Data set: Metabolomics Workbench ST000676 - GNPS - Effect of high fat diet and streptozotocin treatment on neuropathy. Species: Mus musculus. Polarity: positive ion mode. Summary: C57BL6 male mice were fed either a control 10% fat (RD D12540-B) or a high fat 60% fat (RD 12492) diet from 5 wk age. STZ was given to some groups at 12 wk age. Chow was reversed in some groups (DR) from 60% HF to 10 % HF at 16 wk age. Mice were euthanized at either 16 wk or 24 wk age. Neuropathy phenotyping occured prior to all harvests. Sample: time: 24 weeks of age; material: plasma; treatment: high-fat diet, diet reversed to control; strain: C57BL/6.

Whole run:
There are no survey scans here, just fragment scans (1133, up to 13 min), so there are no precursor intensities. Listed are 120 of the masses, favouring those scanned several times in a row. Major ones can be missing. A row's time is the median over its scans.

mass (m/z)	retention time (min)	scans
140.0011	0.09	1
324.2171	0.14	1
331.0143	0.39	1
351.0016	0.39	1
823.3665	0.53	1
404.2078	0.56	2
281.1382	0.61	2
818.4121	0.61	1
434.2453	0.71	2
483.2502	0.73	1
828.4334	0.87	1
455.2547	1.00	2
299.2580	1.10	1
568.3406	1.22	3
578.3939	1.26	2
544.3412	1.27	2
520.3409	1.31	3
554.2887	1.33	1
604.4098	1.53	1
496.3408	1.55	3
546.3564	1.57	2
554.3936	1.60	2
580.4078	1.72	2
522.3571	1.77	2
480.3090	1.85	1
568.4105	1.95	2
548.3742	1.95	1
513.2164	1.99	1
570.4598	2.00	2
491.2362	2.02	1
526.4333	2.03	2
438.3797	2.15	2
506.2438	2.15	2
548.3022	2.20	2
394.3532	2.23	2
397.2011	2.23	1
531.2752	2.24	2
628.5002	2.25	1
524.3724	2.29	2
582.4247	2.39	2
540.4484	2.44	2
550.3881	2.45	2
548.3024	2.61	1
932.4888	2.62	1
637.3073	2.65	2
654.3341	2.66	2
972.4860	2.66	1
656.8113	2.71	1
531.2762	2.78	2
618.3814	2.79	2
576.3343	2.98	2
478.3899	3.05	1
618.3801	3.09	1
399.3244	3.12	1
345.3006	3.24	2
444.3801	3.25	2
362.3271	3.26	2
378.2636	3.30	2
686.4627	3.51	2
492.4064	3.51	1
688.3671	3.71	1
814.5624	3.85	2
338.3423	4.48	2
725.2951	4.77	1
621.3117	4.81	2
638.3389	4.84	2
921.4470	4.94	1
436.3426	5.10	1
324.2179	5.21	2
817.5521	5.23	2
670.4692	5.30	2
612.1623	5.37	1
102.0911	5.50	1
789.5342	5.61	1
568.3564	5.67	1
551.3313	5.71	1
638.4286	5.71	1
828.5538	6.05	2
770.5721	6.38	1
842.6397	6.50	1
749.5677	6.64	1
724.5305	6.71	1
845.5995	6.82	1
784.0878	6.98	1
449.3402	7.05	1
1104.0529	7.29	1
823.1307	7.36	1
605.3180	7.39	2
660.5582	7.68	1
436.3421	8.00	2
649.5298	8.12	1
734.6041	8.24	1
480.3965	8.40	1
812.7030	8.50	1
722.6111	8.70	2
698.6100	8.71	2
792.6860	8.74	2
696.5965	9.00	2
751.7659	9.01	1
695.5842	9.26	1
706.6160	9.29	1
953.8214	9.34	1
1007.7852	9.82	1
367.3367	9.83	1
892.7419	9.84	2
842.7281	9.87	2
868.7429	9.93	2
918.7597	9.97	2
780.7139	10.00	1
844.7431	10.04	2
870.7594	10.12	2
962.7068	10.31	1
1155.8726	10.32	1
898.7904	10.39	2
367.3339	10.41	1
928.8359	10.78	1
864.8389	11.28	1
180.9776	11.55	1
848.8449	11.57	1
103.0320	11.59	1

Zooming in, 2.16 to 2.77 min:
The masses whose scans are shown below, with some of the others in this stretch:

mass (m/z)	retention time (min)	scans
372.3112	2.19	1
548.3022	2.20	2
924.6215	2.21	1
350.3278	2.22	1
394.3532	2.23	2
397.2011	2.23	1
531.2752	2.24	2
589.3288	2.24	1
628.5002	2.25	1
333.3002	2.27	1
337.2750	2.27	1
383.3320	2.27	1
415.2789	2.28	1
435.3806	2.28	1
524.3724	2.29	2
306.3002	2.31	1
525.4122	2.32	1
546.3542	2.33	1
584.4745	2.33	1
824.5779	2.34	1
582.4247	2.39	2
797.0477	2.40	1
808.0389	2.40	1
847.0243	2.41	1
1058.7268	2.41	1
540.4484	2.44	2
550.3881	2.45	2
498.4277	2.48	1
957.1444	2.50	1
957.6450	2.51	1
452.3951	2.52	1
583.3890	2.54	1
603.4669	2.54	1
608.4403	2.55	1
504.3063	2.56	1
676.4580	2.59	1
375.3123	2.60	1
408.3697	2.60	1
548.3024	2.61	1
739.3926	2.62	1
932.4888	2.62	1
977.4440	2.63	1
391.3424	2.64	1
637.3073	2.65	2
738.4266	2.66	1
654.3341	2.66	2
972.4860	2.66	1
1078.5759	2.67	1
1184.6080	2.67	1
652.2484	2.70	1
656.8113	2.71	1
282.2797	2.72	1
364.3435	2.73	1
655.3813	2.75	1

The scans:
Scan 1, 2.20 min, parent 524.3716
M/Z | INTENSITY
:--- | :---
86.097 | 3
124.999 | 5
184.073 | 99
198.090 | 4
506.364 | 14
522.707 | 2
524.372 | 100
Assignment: Ion formula C26H55NO7P+; adduct and structure open. (p = 1.00).
Annotated peaks:
- 524.372 precursor
- 184.073 C5H15NO4P+
- 124.999 C2H6O4P+

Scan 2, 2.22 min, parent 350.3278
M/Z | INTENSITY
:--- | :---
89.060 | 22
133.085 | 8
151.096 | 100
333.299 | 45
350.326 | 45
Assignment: Tentatively 2-[2-(2-tridecoxyethoxy)ethoxy]ethanol, CCCCCCCCCCCCCOCCOCCOCCO or a related isomer (C19H40O4, [M+NH4]+). (p = 0.51). Likely class: Organooxygen compounds.
Annotated peaks:
- 350.326 precursor
- 333.299 C19H41O4+ (loss of NH3)
- 151.096 C6H15O4+

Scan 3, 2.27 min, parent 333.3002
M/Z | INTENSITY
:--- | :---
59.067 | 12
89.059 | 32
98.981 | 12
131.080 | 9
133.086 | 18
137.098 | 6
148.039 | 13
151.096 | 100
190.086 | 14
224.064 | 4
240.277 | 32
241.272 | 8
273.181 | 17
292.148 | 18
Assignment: Elutes with scan 2, and the two masses fit one molecule, C19H40O4, as [M+NH4]+ there and [M+H]+ here. The ion is then C19H41O4+.
Possible structures for C19H40O4 [M+H]+ (probability):
- 0.43 2-[2-(2-tridecoxyethoxy)ethoxy]ethanol, CCCCCCCCCCCCCOCCOCCOCCO
- 0.03 2-[2-[2-(11-methyldodecoxy)ethoxy]ethoxy]ethanol, CC(C)CCCCCCCCCCOCCOCCOCCO
- 0.03 2-[2-(2-tridecan-2-yloxyethoxy)ethoxy]ethanol, CCCCCCCCCCCC(C)OCCOCCOCCO
- 0.51 something else
Annotated peaks:
- 151.096 C6H15O4+

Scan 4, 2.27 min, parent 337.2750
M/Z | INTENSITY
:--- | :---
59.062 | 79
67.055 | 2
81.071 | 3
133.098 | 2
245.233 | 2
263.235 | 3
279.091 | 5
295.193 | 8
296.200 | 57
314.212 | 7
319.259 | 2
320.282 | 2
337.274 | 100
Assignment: Tentative composition C21H37O3+.

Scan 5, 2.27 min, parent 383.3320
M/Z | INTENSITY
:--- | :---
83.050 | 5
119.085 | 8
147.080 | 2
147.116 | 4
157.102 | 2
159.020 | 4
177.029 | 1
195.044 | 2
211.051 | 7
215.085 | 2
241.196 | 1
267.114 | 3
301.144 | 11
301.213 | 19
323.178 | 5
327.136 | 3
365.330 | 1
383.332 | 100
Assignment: Small ions: 157.102 C12H13+, 147.116 C11H15+, 119.085 C9H11+, 83.050 C5H7O+. No confident formula. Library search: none.

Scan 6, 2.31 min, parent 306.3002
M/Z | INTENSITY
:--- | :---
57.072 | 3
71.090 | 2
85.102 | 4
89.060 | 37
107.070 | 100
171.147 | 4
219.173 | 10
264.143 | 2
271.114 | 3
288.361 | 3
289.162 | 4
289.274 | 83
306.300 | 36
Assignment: Ion C17H40NO3+, likely [M+NH4]+ of C17H36O3; structure open. (p = 0.95).
Possible structures for C17H36O3 [M+NH4]+ (probability):
- 0.44 2-(2-tridecoxyethoxy)ethanol, CCCCCCCCCCCCCOCCOCCO
- 0.03 2-[2-(11-methyldodecoxy)ethoxy]ethanol, CC(C)CCCCCCCCCCOCCOCCO
- 0.53 something else
Annotated peaks:
- 306.300 precursor
- 289.274 C17H37O3+ (loss of NH3)
- 107.070 C4H11O3+

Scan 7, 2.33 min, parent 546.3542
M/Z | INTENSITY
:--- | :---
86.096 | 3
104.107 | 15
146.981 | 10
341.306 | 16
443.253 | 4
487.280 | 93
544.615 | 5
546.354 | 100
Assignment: LPC 18:0, C26H54NO7P, [M+Na]+ (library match).
Annotated peaks:
- 546.354 precursor
- 487.280 C23H45NaO7P+ (loss of C3H9N)
- 443.253 C21H41NaO6P+
- 341.306 C21H41O3+
- 146.981 C2H5NaO4P+
- 104.107 C5H14NO+

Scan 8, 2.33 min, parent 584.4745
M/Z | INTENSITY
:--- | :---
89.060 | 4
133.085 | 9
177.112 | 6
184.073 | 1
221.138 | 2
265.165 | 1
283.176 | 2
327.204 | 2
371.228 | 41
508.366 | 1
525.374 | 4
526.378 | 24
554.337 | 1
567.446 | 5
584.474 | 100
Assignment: Tentatively CCCCCCCCCCCCCCOCCOCCOCCOCCOCCOCCOCCOCCO or a related isomer (C30H62O9, [M+NH4]+). (p = 0.51). Likely class: Organooxygen compounds.
Possible structures for C30H62O9 [M+NH4]+ (probability):
- 0.39 CCCCCCCCCCCCCCOCCOCCOCCOCCOCCOCCOCCOCCO
- 0.05 CCCCCCCCCCCCC(C)OCCOCCOCCOCCOCCOCCOCCOCCO (in silico)
- 0.56 something else
Annotated peaks:
- 584.474 precursor
- 567.446 C30H63O9+ (loss of NH3)
- 371.228 C16H35O9+
- 283.176 C12H27O7+
- 177.112 C8H17O4+
- 133.085 C6H13O3+
- 89.060 C4H9O2+

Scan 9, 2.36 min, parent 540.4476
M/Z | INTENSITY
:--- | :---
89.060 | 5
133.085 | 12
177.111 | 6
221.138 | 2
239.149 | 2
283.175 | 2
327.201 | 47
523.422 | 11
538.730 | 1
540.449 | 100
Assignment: Ion C28H62NO8+, likely [M+NH4]+ of C28H58O8; structure open. (p = 0.87).
Possible structures for C28H58O8 [M+NH4]+ (probability):
- 0.26 CCCCCCCCCCCCCCOCCOCCOCCOCCOCCOCCOCCO
- 0.06 CCCCCCCCCCCCC(C)OCCOCCOCCOCCOCCOCCOCCO (in silico)
- 0.68 something else
Annotated peaks:
- 540.449 precursor
- 523.422 C28H59O8+ (loss of NH3)
- 327.201 C14H31O8+

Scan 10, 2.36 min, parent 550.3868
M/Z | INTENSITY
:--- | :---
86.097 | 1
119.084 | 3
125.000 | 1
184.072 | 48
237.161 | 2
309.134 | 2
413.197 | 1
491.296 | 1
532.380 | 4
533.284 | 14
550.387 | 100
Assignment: Probably LPC 20:1, C28H56NO7P, as [M+H]+. (p = 0.77).
Annotated peaks:
- 550.387 precursor
- 184.072 C5H15NO4P+
- 119.084 C9H11+

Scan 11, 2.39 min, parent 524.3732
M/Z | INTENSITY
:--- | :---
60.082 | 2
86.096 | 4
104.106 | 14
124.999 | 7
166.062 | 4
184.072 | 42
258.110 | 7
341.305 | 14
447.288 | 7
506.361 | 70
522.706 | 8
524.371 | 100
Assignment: Elutes with scan 7, and together they fit one molecule, C26H54NO7P, as [M+Na]+ there and [M+H]+ here. lysophosphatidylcholine; LPC 18:0; C26H54NO7P; [M+H]+.
Annotated peaks:
- 524.371 precursor
- 506.361 C26H53NO6P+ (loss of H2O)
- 447.288 C23H44O6P+
- 341.305 C21H41O3+
- 258.110 C8H21NO6P+
- 184.072 C5H15NO4P+
- 166.062 C5H13NO3P+
- 124.999 C2H6O4P+
- 104.106 C5H14NO+
- 86.096 C5H12N+

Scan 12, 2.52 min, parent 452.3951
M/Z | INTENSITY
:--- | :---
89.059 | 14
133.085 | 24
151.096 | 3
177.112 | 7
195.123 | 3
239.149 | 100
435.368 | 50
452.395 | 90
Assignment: Ion C24H54NO6+, likely [M+NH4]+ of C24H50O6; structure open. (p = 0.98). Likely class: Organooxygen compounds.
Possible structures for C24H50O6 [M+NH4]+ (probability):
- 0.43 CCCCCCCCCCCCCCOCCOCCOCCOCCOCCO
- 0.05 CCCCCCCCCCCCC(C)OCCOCCOCCOCCOCCO (in silico)
- 0.52 something else
Annotated peaks:
- 452.395 precursor
- 435.368 C24H51O6+ (loss of NH3)
- 239.149 C10H23O6+

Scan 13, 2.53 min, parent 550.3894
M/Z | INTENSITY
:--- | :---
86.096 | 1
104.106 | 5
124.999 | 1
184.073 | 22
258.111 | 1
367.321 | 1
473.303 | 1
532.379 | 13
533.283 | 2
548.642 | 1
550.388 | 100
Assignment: Fragments are those of a lysophosphatidylcholine. Mass fits LPC 20:1, C28H56NO7P, as [M+H]+.
Annotated peaks:
- 550.388 precursor
- 367.321 C23H43O3+
- 184.073 C5H15NO4P+
- 104.106 C5H14NO+

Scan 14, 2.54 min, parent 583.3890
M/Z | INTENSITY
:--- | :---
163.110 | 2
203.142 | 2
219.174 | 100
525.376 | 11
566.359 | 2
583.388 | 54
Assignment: Tentative composition C33H51N4O5+. (p = 0.57).
Possible structures for C33H47N3O5 [M+NH4]+ (probability):
- 0.46 CC(C)(C)c1cc(Cn2c(=O)[nH]c(=O)n(Cc3cc(C(C)(C)C)c(O)c(C(C)(C)C)c3)c2=O)cc(C(C)(C)C)c1O
- 0.54 something else
Annotated peaks:
- 583.388 precursor
- 525.376 C31H49N4O3+ (loss of C2H2O2)
- 219.174 C15H23O+

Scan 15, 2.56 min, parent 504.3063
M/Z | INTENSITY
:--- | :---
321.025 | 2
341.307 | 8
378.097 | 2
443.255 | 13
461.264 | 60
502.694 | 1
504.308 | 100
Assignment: Lipid LPE 18:0 (C23H48NO7P, [M+Na]+), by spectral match.
Annotated peaks:
- 504.308 precursor
- 461.264 C21H43NaO7P+ (loss of C2H5N)
- 443.255 C21H41NaO6P+ (loss of C2H7NO)

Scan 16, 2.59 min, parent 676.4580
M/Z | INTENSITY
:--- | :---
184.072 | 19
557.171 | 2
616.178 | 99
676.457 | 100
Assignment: Tentative composition C39H64NO8+. What was isolated is the M+2 isotope of that ion.

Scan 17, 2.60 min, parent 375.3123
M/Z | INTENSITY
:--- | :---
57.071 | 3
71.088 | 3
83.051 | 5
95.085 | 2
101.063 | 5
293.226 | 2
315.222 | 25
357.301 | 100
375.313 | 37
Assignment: Losses from the precursor: H2O to 357.301. Candidate ion formulas, none certain: C21H43O5+ 0.73; C22H39N4O+ 0.26. Top candidate: [M+H]+ of C21H42O5. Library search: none.

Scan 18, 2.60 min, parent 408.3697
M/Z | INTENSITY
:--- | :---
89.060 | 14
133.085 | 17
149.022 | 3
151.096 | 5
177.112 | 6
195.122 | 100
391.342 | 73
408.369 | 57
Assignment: Tentatively 2-[2-[2-(2-tetradecoxyethoxy)ethoxy]ethoxy]ethanol, CCCCCCCCCCCCCCOCCOCCOCCOCCO or a related isomer (C22H46O5, [M+NH4]+). (p = 0.51).
Annotated peaks:
- 408.369 precursor
- 391.342 C22H47O5+ (loss of NH3)
- 195.122 C8H19O5+
- 151.096 C6H15O4+

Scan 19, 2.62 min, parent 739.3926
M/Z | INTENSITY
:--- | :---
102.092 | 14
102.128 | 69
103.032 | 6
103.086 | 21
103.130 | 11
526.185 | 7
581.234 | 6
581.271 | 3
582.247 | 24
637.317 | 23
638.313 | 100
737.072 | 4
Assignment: Small ions: 103.086 C4H11N2O+, 102.128 C6H16N+, 102.092 C5H12NO+. No confident formula. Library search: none.

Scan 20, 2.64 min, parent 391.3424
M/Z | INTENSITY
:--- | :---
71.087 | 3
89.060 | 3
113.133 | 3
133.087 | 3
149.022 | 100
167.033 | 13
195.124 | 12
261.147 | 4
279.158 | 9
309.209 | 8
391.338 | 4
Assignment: Appears at about the same time as scan 18, and the two masses fit one molecule, C22H46O5, as [M+NH4]+ there and [M+H]+ here. So this ion is probably C22H47O5+.

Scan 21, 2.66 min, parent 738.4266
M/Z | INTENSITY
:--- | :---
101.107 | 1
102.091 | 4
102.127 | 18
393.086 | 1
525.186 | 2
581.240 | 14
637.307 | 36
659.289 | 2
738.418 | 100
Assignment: Small ions: 102.127 C6H16N+. Candidate ion formulas, none certain: C35H64NO15+ 0.15. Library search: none.

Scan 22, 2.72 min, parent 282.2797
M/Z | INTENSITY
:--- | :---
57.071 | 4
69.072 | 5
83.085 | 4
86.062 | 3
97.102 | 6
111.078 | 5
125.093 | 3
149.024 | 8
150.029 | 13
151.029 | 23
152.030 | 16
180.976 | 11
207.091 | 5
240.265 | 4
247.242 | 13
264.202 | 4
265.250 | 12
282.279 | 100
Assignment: Tentative composition C18H36NO+.

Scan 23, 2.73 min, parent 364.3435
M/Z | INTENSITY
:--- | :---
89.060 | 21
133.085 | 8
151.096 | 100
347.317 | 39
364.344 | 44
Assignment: [M+NH4]+ of C20H42O4; probably 2-[2-(2-tetradecoxyethoxy)ethoxy]ethanol, CCCCCCCCCCCCCCOCCOCCOCCO or a near isomer. (p = 0.72). Likely class: Organooxygen compounds.
Annotated peaks:
- 364.344 precursor
- 347.317 C20H43O4+ (loss of NH3)
- 151.096 C6H15O4+

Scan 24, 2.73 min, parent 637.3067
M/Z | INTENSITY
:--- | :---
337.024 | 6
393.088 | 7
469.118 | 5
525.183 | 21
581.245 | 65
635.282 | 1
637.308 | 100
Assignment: Tentative composition C33H51O8P2+. This ion alone may not settle the call. (p = 0.76).
Annotated peaks:
- 637.308 precursor
- 581.245 C29H43O8P2+ (loss of C4H8)
- 469.118 C21H27O8P2+

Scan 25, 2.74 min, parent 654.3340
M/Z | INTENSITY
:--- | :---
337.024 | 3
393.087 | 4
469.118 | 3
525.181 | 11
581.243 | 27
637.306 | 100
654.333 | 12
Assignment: [M+NH4]+ of C33H50O8P2; best candidate, uncertain: CC(C)(C)c1ccc(OP2(=O)OCC3(CO2)COP(=O)(Oc2ccc(C(C)(C)C)cc2C(C)(C)C)OC3)c(C(C)(C)C)c1. (p = 0.63).
Possible structures for C33H50O8P2 [M+NH4]+ (probability):
- 0.63 CC(C)(C)c1ccc(OP2(=O)OCC3(CO2)COP(=O)(Oc2ccc(C(C)(C)C)cc2C(C)(C)C)OC3)c(C(C)(C)C)c1
- 0.37 something else
Annotated peaks:
- 654.333 precursor
- 637.306 C33H51O8P2+ (loss of NH3)
- 581.243 C29H43O8P2+ (loss of C4H11N)
- 525.181 C25H35O8P2+

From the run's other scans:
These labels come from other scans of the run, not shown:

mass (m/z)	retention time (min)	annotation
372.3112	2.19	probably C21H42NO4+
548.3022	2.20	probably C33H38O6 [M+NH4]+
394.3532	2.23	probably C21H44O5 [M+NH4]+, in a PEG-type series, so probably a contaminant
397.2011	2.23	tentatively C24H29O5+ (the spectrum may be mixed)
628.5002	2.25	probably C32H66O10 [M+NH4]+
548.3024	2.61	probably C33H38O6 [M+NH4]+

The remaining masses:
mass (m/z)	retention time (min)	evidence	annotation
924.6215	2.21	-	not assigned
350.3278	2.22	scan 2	tentatively 2-[2-(2-tridecoxyethoxy)ethoxy]ethanol or an isomer, C19H40O4 [M+NH4]+, usually a lab contaminant
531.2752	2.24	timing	probably [M+H]+ of the molecule that gives 548.3022 (C33H38O6)
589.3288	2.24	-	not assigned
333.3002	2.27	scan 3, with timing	probably [M+H]+ of the molecule that gives 350.3278 (tentatively 2-[2-(2-tridecoxyethoxy)ethoxy]ethanol or an isomer), usually a lab contaminant
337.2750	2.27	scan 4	tentatively C21H37O3+
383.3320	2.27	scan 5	not assigned
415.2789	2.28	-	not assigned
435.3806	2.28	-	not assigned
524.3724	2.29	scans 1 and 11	LPC 18:0, C26H54NO7P [M+H]+
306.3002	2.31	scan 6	probably C17H36O3 [M+NH4]+, in a PEG-type series, so probably a contaminant
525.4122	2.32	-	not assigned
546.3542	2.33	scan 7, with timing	probably [M+Na]+ of the molecule that gives 524.3724 (LPC 18:0)
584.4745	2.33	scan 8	tentatively CCCCCCCCCCCCCCOCCOCCOCCOCCOCCOCCOCCOCCO or an isomer, C30H62O9 [M+NH4]+, usually a lab contaminant
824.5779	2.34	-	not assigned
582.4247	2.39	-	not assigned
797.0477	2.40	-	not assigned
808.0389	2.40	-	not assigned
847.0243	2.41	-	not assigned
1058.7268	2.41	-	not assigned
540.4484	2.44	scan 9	probably C28H58O8 [M+NH4]+
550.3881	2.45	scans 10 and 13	likely LPC 20:1, C28H56NO7P [M+H]+
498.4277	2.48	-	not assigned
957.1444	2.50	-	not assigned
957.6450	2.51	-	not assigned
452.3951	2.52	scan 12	probably C24H50O6 [M+NH4]+
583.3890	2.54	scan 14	tentatively C33H51N4O5+
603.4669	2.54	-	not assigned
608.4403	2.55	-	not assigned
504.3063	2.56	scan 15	putatively LPE 18:0, C23H48NO7P [M+Na]+
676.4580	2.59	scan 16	perhaps an isotope peak of C39H64NO8+
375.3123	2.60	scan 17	not assigned
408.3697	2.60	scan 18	tentatively 2-[2-[2-(2-tetradecoxyethoxy)ethoxy]ethoxy]ethanol or an isomer, C22H46O5 [M+NH4]+, usually a lab contaminant
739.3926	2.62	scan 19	not assigned
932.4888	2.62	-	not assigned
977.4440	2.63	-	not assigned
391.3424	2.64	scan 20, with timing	probably [M+H]+ of the molecule that gives 408.3697 (C22H46O5), usually a lab contaminant
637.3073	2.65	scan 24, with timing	probably [M+H]+ of the molecule that gives 654.3341 (C33H50O8P2), usually a lab contaminant
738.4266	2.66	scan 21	not assigned
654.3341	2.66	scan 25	tentatively CC(C)(C)c1ccc(OP2(=O)OCC3(CO2)COP(=O)(Oc2ccc(C(C)(C)C)cc2C(C)(C)C)OC3)c(C(C)(C)C)c1, C33H50O8P2 [M+NH4]+, usually a lab contaminant
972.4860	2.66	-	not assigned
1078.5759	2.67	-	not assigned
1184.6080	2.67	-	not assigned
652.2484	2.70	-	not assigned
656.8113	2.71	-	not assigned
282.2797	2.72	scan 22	tentatively C18H36NO+
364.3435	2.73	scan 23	likely 2-[2-(2-tetradecoxyethoxy)ethoxy]ethanol or an isomer, C20H42O4 [M+NH4]+, usually a lab contaminant
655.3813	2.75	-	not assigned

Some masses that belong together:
- At 2.20 min, 2 masses probably come from one molecule, C33H38O6: 548.3022 [M+NH4]+ and 531.2752 [M+H]+.
- At 2.22 min, 2 masses probably come from one molecule, tentatively 2-[2-(2-tridecoxyethoxy)ethoxy]ethanol or an isomer (C19H40O4), usually a lab contaminant: 350.3278 [M+NH4]+ and 333.3002 [M+H]+.
- At 2.29 min, 2 masses probably come from one molecule, LPC 18:0 (C26H54NO7P): 524.3724 [M+H]+ and 546.3542 [M+Na]+.
- At 2.60 min, 2 masses probably come from one molecule, tentatively 2-[2-[2-(2-tetradecoxyethoxy)ethoxy]ethoxy]ethanol or an isomer (C22H46O5), usually a lab contaminant: 408.3697 [M+NH4]+ and 391.3424 [M+H]+.
- At 2.66 min, 2 masses probably come from one molecule, tentatively CC(C)(C)c1ccc(OP2(=O)OCC3(CO2)COP(=O)(Oc2ccc(C(C)(C)C)cc2C(C)(C)C)OC3)c(C(C)(C)C)c1 (C33H50O8P2), usually a lab contaminant: 654.3341 [M+NH4]+ and 637.3073 [M+H]+.